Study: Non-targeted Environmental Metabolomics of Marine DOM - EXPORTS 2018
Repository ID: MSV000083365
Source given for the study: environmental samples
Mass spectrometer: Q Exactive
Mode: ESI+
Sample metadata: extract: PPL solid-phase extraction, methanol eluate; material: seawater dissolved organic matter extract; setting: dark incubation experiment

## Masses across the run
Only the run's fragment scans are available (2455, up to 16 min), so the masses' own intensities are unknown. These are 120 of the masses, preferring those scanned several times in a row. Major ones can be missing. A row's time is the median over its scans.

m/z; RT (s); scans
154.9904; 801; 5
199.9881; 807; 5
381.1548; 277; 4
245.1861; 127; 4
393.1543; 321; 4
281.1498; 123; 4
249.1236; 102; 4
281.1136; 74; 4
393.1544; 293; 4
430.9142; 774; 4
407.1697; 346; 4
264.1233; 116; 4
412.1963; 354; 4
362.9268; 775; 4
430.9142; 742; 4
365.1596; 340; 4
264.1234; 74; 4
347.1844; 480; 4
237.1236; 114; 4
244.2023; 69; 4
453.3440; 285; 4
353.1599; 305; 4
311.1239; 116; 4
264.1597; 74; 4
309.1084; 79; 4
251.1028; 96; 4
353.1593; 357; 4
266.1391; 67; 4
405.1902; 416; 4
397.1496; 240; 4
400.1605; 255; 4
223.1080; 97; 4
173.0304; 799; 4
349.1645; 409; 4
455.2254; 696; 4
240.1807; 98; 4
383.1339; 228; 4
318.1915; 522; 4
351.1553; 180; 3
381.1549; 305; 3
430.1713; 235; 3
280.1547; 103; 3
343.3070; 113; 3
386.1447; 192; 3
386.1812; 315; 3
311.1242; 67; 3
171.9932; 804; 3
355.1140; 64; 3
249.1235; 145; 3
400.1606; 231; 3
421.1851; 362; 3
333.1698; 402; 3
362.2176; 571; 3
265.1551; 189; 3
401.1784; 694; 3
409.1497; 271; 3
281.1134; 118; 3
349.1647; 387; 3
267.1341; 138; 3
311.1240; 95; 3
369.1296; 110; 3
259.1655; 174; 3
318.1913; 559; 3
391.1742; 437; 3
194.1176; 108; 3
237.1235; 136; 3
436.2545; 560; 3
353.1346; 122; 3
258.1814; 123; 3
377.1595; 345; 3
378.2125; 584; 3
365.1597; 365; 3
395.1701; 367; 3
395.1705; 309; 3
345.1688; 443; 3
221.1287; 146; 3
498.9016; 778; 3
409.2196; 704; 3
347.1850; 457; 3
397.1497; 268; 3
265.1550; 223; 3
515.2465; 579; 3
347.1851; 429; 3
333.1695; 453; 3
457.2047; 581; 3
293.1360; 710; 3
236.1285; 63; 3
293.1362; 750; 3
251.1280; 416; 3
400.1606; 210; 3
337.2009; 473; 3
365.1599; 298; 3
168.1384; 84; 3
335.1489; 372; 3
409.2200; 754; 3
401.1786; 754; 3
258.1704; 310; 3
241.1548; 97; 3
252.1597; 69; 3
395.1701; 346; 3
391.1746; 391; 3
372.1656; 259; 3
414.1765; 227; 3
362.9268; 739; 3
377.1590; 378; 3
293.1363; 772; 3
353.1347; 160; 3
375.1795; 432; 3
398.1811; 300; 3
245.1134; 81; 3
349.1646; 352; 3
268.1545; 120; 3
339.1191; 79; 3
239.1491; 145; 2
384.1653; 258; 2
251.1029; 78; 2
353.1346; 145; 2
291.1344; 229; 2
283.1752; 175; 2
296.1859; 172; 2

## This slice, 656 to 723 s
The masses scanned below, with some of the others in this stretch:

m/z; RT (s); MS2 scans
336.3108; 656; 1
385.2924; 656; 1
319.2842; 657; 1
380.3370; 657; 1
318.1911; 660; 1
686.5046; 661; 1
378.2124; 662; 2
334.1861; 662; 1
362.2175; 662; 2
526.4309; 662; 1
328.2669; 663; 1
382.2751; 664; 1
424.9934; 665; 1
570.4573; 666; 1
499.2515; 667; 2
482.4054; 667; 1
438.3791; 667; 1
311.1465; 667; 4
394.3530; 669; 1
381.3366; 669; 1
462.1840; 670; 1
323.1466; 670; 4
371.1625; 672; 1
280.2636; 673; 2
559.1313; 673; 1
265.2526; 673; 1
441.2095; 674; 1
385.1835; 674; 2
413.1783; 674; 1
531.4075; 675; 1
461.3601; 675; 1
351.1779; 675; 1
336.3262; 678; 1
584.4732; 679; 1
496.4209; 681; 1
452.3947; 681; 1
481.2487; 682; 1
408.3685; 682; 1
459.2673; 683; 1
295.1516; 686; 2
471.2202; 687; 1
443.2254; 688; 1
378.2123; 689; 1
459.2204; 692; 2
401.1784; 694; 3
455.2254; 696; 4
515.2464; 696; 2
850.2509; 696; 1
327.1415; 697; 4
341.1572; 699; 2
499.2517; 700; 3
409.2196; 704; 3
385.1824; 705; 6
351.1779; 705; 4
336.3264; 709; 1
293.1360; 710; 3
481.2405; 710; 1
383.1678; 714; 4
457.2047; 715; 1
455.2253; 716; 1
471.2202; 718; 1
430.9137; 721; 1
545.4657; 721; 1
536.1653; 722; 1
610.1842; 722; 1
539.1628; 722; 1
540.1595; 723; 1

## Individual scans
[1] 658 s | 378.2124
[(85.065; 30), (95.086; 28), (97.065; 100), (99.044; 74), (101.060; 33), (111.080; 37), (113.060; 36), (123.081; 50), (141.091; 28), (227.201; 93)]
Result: Best ion formula, uncertain: C17H32NO8+. (p = 0.87).
Assigned peaks: 227.201: C14H27O2+; 141.091: C8H13O2+; 113.060: C6H9O2+; 111.080: C7H11O+; 101.060: C5H9O2+; 99.044: C5H7O2+; 97.065: C6H9O+; 95.086: C7H11+; 85.065: C5H9O+

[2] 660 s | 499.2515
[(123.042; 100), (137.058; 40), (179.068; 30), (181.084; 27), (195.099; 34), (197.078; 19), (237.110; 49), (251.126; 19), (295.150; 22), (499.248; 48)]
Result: Best ion formula, uncertain: C23H40NaO10+. (p = 0.75).
Assigned peaks: 499.248: precursor; 251.126: C12H20NaO4+; 237.110: C11H18NaO4+; 197.078: C8H14NaO4+; 195.099: C9H16NaO3+; 181.084: C8H14NaO3+; 179.068: C8H12NaO3+; 137.058: C6H10NaO2+; 123.042: C5H8NaO2+

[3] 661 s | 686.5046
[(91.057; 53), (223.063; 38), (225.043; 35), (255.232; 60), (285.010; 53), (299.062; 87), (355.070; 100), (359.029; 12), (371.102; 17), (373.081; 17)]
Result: Likely siloxane background ion. (p = 0.95)

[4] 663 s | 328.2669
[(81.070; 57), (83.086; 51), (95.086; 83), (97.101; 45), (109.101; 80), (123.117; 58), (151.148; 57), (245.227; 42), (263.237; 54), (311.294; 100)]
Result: Fragments with one fitting formula: 151.148 C11H19+, 123.117 C9H15+, 109.101 C8H13+, 97.101 C7H13+, 95.086 C7H11+, 83.086 C6H11+, 81.070 C6H9+.

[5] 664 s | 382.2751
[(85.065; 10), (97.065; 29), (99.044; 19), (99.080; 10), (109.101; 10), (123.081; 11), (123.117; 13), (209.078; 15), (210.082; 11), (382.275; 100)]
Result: Fragments with one fitting formula: 123.117 C9H15+, 109.101 C8H13+, 99.080 C6H11O+, 99.044 C5H7O2+, 97.065 C6H9O+, 85.065 C5H9O+.

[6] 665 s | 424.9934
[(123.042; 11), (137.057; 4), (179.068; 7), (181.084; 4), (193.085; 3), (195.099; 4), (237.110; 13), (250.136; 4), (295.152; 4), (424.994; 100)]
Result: No confident match or formula.

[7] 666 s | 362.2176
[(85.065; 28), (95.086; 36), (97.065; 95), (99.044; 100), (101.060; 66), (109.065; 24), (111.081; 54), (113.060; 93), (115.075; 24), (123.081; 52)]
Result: C17H32NO7+; most likely C17H28O7 as [M+NH4]+. No structure assigned. (p = 0.84).
Assigned peaks: 115.075: C6H11O2+; 113.060: C6H9O2+; 111.081: C7H11O+; 109.065: C7H9O+; 101.060: C5H9O2+; 99.044: C5H7O2+; 97.065: C6H9O+; 95.086: C7H11+; 85.065: C5H9O+

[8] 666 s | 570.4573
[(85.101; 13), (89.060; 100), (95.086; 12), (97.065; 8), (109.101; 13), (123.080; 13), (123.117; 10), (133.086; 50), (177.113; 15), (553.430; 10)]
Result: Best ion formula, uncertain: C29H64NO9+. (p = 0.57).
Assigned peaks: 553.430: C29H61O9+ loss of NH3; 177.113: C8H17O4+; 133.086: C6H13O3+; 123.117: C9H15+; 109.101: C8H13+; 97.065: C6H9O+; 95.086: C7H11+; 89.060: C4H9O2+; 85.101: C6H13+

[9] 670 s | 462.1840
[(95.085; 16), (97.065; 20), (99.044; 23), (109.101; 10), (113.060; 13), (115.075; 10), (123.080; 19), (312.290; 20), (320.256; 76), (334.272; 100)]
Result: Fragments with one fitting formula: 115.075 C6H11O2+, 113.060 C6H9O2+, 109.101 C8H13+, 99.044 C5H7O2+, 97.065 C6H9O+, 95.085 C7H11+.

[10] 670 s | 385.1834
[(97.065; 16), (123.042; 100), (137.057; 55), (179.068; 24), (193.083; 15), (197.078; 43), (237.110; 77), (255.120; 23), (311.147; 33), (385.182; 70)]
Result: Best ion formula, uncertain: C17H30NaO8+. (p = 0.62).
Assigned peaks: 385.182: precursor; 311.147: C14H24NaO6+ loss of C3H6O2; 255.120: C11H20NaO5+; 237.110: C11H18NaO4+; 197.078: C8H14NaO4+; 193.083: C9H14NaO3+; 179.068: C8H12NaO3+; 137.057: C6H10NaO2+; 123.042: C5H8NaO2+; 97.065: C6H9O+

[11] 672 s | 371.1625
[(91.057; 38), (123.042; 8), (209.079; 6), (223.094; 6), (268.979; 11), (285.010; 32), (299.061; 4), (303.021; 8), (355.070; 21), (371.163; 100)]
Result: Likely siloxane background ion. (p = 0.95)

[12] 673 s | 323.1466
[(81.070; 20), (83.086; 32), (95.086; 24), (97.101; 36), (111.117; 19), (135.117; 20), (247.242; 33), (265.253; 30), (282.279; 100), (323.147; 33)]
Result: C15H24NaO6+; most likely C15H24O6 as [M+Na]+. No structure assigned. (p = 0.90).
Assigned peaks: 323.147: precursor; 135.117: C10H15+; 111.117: C8H15+; 97.101: C7H13+; 95.086: C7H11+; 83.086: C6H11+; 81.070: C6H9+

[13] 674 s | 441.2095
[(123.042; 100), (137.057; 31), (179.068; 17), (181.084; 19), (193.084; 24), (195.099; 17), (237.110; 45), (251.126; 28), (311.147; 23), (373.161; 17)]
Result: C20H34NaO9+; most likely C20H34O9 as [M+Na]+. No structure assigned. (p = 0.87).
Assigned peaks: 311.147: C14H24NaO6+; 251.126: C12H20NaO4+; 237.110: C11H18NaO4+; 195.099: C9H16NaO3+; 193.084: C9H14NaO3+; 181.084: C8H14NaO3+; 179.068: C8H12NaO3+; 137.057: C6H10NaO2+; 123.042: C5H8NaO2+

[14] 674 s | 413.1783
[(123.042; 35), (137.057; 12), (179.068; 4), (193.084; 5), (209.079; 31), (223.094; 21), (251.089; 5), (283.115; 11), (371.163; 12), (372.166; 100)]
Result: Best ion formula, uncertain: C18H30NaO9+. A better scan would help confirm this.

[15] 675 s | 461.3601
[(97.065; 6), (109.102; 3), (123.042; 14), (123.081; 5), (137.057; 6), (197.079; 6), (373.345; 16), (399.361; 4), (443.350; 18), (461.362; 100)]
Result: C27H50NaO4+; most likely C27H50O4 as [M+Na]+. No structure assigned. (p = 0.71).
Assigned peaks: 461.362: precursor; 443.350: C27H48NaO3+ loss of H2O; 399.361: C26H48NaO+ loss of CH2O3; 373.345: C24H46NaO+ loss of C3H4O3; 197.079: C8H14NaO4+; 137.057: C6H10NaO2+; 123.042: C5H8NaO2+; 109.102: C8H13+; 97.065: C6H9O+

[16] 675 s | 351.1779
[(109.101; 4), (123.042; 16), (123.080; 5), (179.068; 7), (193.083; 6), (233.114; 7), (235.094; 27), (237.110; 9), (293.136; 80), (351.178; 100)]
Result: C17H28NaO6+; most likely C17H28O6 as [M+Na]+. No structure assigned. (p = 0.87).
Assigned peaks: 351.178: precursor; 293.136: C14H22NaO5+ loss of C3H6O; 237.110: C11H18NaO4+; 235.094: C11H16NaO4+; 233.114: C12H18NaO3+; 193.083: C9H14NaO3+; 179.068: C8H12NaO3+; 123.042: C5H8NaO2+; 109.101: C8H13+

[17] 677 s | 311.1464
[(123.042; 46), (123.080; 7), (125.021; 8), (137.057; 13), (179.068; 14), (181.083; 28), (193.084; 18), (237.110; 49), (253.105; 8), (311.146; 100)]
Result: C14H24NaO6+; most likely C14H24O6 as [M+Na]+. No structure assigned. (p = 0.86).
Assigned peaks: 311.146: precursor; 253.105: C11H18NaO5+ loss of C3H6O; 237.110: C11H18NaO4+ loss of C3H6O2; 193.084: C9H14NaO3+; 181.083: C8H14NaO3+; 179.068: C8H12NaO3+; 137.057: C6H10NaO2+; 125.021: C4H6NaO3+; 123.042: C5H8NaO2+

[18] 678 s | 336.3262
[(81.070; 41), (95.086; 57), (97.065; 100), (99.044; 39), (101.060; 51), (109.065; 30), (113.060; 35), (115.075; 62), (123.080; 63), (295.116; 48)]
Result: Best ion formula, uncertain: C22H42NO+. A better scan would help confirm this. (p = 0.89).
Assigned peaks: 109.065: C7H9O+; 97.065: C6H9O+; 95.086: C7H11+; 81.070: C6H9+

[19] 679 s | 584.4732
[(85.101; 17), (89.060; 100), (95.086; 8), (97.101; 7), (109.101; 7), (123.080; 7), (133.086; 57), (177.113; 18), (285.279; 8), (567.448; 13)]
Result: Tentatively CCCCCCCCCCCCCCOCCOCCOCCOCCOCCOCCOCCOCCO or a related isomer (C30H62O9, [M+NH4]+). (p = 0.63). Likely class: Organooxygen compounds.
Assigned peaks: 567.448: C30H63O9+ loss of NH3; 285.279: C18H37O2+; 177.113: C8H17O4+; 133.086: C6H13O3+; 109.101: C8H13+; 97.101: C7H13+; 95.086: C7H11+; 89.060: C4H9O2+; 85.101: C6H13+

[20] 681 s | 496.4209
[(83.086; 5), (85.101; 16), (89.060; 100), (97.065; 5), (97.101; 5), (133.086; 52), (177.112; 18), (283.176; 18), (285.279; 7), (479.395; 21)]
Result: Tentatively 3,6,9,12,15,18-Hexaoxadotriacontan-1-ol, CCCCCCCCCCCCCCOCCOCCOCCOCCOCCOCCO or a related isomer (C26H54O7, [M+NH4]+). (p = 0.58). Likely class: Organooxygen compounds.
Assigned peaks: 479.395: C26H55O7+ loss of NH3; 283.176: C12H27O7+; 97.101: C7H13+; 97.065: C6H9O+; 85.101: C6H13+; 83.086: C6H11+

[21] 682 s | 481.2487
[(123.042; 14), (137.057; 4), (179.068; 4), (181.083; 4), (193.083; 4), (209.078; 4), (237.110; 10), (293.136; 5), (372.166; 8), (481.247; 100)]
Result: No confident match or formula.

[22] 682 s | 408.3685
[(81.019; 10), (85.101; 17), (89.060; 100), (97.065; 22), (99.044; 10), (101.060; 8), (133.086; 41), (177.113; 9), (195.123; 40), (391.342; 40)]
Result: Tentatively 2-[2-[2-(2-tetradecoxyethoxy)ethoxy]ethoxy]ethanol, CCCCCCCCCCCCCCOCCOCCOCCOCCO or a related isomer (C22H46O5, [M+NH4]+). (p = 0.64). Likely class: Organooxygen compounds.
Assigned peaks: 391.342: C22H47O5+ loss of NH3; 195.123: C8H19O5+; 101.060: C5H9O2+; 99.044: C5H7O2+; 97.065: C6H9O+; 85.101: C6H13+

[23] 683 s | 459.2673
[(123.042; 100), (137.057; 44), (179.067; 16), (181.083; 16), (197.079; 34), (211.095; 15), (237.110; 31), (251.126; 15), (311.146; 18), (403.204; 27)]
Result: Precursor loses C4H8 to 403.204. Candidate ion formulas, none certain: C20H40N2NaO8+ 0.08.

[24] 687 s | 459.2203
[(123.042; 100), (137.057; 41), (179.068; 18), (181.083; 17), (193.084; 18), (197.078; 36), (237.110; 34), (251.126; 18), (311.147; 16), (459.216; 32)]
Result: Reads as magnesium adduct ion (MgC16H38N3O8Cl+). (p = 0.57)

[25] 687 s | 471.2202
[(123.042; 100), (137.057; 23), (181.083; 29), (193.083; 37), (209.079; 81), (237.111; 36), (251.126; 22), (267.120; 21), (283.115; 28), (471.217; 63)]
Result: Candidate ion formulas, none certain: C21H36NaO10+ 0.33.

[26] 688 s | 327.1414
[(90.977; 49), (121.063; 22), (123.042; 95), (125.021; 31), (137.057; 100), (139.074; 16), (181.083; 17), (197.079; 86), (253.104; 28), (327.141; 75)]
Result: C14H24NaO7+; most likely C14H24O7 as [M+Na]+. No structure assigned. (p = 0.86).
Assigned peaks: 327.141: precursor; 253.104: C11H18NaO5+ loss of C3H6O2; 197.079: C8H14NaO4+; 181.083: C8H14NaO3+; 139.074: C6H12NaO2+; 137.057: C6H10NaO2+; 125.021: C4H6NaO3+; 123.042: C5H8NaO2+; 121.063: C6H10NaO+

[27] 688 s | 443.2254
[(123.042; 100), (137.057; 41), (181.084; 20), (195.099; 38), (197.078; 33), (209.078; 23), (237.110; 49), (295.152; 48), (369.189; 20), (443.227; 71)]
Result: Best ion formula, uncertain: C20H36NaO9+. A better scan would help confirm this. (p = 0.72).
Assigned peaks: 443.227: precursor; 369.189: C17H30NaO7+ loss of C3H6O2; 295.152: C14H24NaO5+; 237.110: C11H18NaO4+; 209.078: C9H14NaO4+; 197.078: C8H14NaO4+; 195.099: C9H16NaO3+; 181.084: C8H14NaO3+; 137.057: C6H10NaO2+; 123.042: C5H8NaO2+

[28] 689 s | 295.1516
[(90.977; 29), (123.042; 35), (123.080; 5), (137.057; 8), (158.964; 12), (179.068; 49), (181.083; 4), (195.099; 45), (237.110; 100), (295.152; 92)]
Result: Best ion formula, uncertain: C14H24NaO5+. (p = 0.58).
Assigned peaks: 295.152: precursor; 237.110: C11H18NaO4+ loss of C3H6O; 195.099: C9H16NaO3+; 181.083: C8H14NaO3+; 179.068: C8H12NaO3+; 137.057: C6H10NaO2+; 123.042: C5H8NaO2+

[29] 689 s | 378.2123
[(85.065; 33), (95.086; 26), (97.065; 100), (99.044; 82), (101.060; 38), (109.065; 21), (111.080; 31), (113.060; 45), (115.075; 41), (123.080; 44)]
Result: Best ion formula, uncertain: C17H32NO8+. (p = 0.89).
Assigned peaks: 115.075: C6H11O2+; 113.060: C6H9O2+; 111.080: C7H11O+; 109.065: C7H9O+; 101.060: C5H9O2+; 99.044: C5H7O2+; 97.065: C6H9O+; 95.086: C7H11+; 85.065: C5H9O+

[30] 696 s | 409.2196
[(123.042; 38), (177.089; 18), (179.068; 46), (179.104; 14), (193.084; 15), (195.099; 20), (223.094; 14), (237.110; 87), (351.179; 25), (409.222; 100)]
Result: Candidate ion formulas, none certain: C20H34NaO7+ 0.22.

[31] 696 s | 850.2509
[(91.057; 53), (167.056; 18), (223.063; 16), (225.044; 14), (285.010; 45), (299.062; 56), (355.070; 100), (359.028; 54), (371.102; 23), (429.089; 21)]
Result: Likely siloxane background ion. (p = 0.95)

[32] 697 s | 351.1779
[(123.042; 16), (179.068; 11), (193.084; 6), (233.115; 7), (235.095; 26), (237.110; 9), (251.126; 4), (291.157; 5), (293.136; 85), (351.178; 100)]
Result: C17H28NaO6+; most likely C17H28O6 as [M+Na]+. No structure assigned. (p = 0.88).
Assigned peaks: 351.178: precursor; 293.136: C14H22NaO5+ loss of C3H6O; 291.157: C15H24NaO4+ loss of C2H4O2; 251.126: C12H20NaO4+; 237.110: C11H18NaO4+; 235.095: C11H16NaO4+; 233.115: C12H18NaO3+; 193.084: C9H14NaO3+; 179.068: C8H12NaO3+; 123.042: C5H8NaO2+

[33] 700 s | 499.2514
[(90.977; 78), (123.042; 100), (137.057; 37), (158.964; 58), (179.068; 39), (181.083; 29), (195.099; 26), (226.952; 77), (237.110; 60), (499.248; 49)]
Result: Best ion formula, uncertain: C23H40NaO10+. (p = 0.75).
Assigned peaks: 499.248: precursor; 237.110: C11H18NaO4+; 195.099: C9H16NaO3+; 181.083: C8H14NaO3+; 179.068: C8H12NaO3+; 137.057: C6H10NaO2+; 123.042: C5H8NaO2+

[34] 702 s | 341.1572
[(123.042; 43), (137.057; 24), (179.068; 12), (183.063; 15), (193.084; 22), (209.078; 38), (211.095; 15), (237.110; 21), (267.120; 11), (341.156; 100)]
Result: C15H26NaO7+; most likely C15H26O7 as [M+Na]+. No structure assigned. (p = 0.76).
Assigned peaks: 341.156: precursor; 267.120: C12H20NaO5+ loss of C3H6O2; 237.110: C11H18NaO4+; 211.095: C9H16NaO4+; 209.078: C9H14NaO4+; 193.084: C9H14NaO3+; 183.063: C7H12NaO4+; 179.068: C8H12NaO3+; 137.057: C6H10NaO2+; 123.042: C5H8NaO2+

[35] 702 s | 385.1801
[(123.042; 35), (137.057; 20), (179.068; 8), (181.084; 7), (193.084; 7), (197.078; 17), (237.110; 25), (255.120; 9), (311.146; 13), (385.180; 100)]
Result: Unknown.

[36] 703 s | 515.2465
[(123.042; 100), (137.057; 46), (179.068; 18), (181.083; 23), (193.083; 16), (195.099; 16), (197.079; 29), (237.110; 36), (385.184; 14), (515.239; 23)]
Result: C23H40NaO11+; most likely C23H40O11 as [M+Na]+. No structure assigned. (p = 0.75).
Assigned peaks: 385.184: C17H30NaO8+; 237.110: C11H18NaO4+; 197.079: C8H14NaO4+; 195.099: C9H16NaO3+; 193.083: C9H14NaO3+; 181.083: C8H14NaO3+; 179.068: C8H12NaO3+; 137.057: C6H10NaO2+; 123.042: C5H8NaO2+

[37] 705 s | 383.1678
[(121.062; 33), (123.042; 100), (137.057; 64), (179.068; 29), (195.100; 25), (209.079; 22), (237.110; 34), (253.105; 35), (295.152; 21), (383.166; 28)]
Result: C17H28NaO8+; most likely C17H28O8 as [M+Na]+. No structure assigned. (p = 0.84).
Assigned peaks: 383.166: precursor; 295.152: C14H24NaO5+ loss of C3H4O3; 253.105: C11H18NaO5+; 237.110: C11H18NaO4+; 209.079: C9H14NaO4+; 195.100: C9H16NaO3+; 179.068: C8H12NaO3+; 137.057: C6H10NaO2+; 123.042: C5H8NaO2+; 121.062: C6H10NaO+

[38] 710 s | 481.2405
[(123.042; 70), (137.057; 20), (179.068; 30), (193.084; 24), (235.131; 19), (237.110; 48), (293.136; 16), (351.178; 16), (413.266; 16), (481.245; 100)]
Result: Candidate ion formulas, none certain: C23H38NaO9+ 0.22.

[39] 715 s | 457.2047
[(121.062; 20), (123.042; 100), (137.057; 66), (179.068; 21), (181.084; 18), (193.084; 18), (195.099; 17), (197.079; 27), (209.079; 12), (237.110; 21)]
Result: C20H34NaO10+; most likely C20H34O10 as [M+Na]+. No structure assigned. (p = 0.86).
Assigned peaks: 237.110: C11H18NaO4+; 209.079: C9H14NaO4+; 197.079: C8H14NaO4+; 195.099: C9H16NaO3+; 193.084: C9H14NaO3+; 181.084: C8H14NaO3+; 179.068: C8H12NaO3+; 137.057: C6H10NaO2+; 123.042: C5H8NaO2+; 121.062: C6H10NaO+

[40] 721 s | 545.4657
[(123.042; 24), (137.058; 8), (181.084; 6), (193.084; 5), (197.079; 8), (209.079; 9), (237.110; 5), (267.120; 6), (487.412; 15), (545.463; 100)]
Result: No annotation.

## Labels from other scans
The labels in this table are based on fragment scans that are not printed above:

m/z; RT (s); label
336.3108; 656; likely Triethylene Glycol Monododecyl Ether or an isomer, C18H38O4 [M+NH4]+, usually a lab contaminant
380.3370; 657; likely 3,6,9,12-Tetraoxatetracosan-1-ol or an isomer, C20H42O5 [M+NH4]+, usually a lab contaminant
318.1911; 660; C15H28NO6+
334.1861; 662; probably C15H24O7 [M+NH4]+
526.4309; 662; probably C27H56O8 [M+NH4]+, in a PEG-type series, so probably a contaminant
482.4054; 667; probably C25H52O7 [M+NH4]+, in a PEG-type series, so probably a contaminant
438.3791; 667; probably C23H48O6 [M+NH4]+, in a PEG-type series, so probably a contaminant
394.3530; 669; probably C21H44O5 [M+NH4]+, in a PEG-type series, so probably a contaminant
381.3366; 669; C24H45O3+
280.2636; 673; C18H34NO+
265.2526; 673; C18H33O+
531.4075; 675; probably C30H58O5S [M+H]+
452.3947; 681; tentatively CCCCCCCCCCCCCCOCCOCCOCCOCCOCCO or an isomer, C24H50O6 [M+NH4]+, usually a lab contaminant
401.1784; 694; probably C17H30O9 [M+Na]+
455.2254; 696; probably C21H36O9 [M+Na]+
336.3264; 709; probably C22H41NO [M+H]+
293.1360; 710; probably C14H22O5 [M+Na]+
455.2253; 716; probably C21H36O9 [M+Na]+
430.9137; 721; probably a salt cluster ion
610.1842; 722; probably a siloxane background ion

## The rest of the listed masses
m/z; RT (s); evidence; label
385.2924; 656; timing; probably [M+Na]+ of the molecule that gives 380.3370 (likely 3,6,9,12-Tetraoxatetracosan-1-ol or an isomer), usually a lab contaminant
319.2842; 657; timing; probably [M+H]+ of the molecule that gives 336.3108 (likely Triethylene Glycol Monododecyl Ether or an isomer), usually a lab contaminant
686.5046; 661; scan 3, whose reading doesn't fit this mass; no label
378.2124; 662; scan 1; tentatively C17H32NO8+
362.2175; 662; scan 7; probably C17H28O7 [M+NH4]+
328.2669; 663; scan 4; no label
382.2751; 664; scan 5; no label
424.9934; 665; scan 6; no label
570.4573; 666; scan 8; tentatively C29H64NO9+, in a PEG-type series, so probably a contaminant
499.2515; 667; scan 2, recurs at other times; tentatively C23H40NaO10+ (perhaps background, or a peak's tail)
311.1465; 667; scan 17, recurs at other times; probably C14H24O6 [M+Na]+ (perhaps background, or a peak's tail)
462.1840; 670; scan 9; no label
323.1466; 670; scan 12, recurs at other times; probably C15H24O6 [M+Na]+ (perhaps background, or a peak's tail)
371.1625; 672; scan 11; probably a siloxane background ion
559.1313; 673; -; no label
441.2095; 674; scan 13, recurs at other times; probably C20H34O9 [M+Na]+ (perhaps background, or a peak's tail)
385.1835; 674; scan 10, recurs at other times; tentatively C17H30NaO8+ (perhaps background, or a peak's tail)
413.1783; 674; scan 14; tentatively C18H30NaO9+
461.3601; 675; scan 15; probably C27H50O4 [M+Na]+
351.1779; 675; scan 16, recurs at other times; probably C17H28O6 [M+Na]+ (perhaps background, or a peak's tail)
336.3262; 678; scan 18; tentatively C22H42NO+
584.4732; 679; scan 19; tentatively CCCCCCCCCCCCCCOCCOCCOCCOCCOCCOCCOCCOCCO or an isomer, C30H62O9 [M+NH4]+, usually a lab contaminant
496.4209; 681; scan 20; tentatively 3,6,9,12,15,18-Hexaoxadotriacontan-1-ol or an isomer, C26H54O7 [M+NH4]+, usually a lab contaminant
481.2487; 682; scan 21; no label
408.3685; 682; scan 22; tentatively 2-[2-[2-(2-tetradecoxyethoxy)ethoxy]ethoxy]ethanol or an isomer, C22H46O5 [M+NH4]+, usually a lab contaminant
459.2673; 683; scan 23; no label
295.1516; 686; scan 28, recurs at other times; tentatively C14H24NaO5+ (perhaps background, or a peak's tail)
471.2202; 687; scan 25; no label
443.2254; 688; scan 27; tentatively C20H36NaO9+
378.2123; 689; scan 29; tentatively C17H32NO8+
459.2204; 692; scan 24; probably a magnesium adduct ion
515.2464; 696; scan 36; probably C23H40O11 [M+Na]+
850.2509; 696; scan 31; probably a siloxane background ion
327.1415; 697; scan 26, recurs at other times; probably C14H24O7 [M+Na]+ (perhaps background, or a peak's tail)
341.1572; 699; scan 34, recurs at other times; probably C15H26O7 [M+Na]+ (perhaps background, or a peak's tail)
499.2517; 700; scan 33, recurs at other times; tentatively C23H40NaO10+ (perhaps background, or a peak's tail)
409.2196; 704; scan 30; no label
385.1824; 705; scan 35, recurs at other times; no label (perhaps background, or a peak's tail)
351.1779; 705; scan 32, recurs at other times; probably C17H28O6 [M+Na]+ (perhaps background, or a peak's tail)
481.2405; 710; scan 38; no label
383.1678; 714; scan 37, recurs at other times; probably C17H28O8 [M+Na]+ (perhaps background, or a peak's tail)
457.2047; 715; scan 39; probably C20H34O10 [M+Na]+
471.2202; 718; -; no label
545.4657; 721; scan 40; no label
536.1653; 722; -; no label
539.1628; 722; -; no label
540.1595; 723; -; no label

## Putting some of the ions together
- At 656 s, 2 masses probably come from one molecule, likely Triethylene Glycol Monododecyl Ether or an isomer (C18H38O4), usually a lab contaminant: 336.3108 [M+NH4]+ and 319.2842 [M+H]+.
- At 657 s, 2 masses probably come from one molecule, likely 3,6,9,12-Tetraoxatetracosan-1-ol or an isomer (C20H42O5), usually a lab contaminant: 380.3370 [M+NH4]+ and 385.2924 [M+Na]+.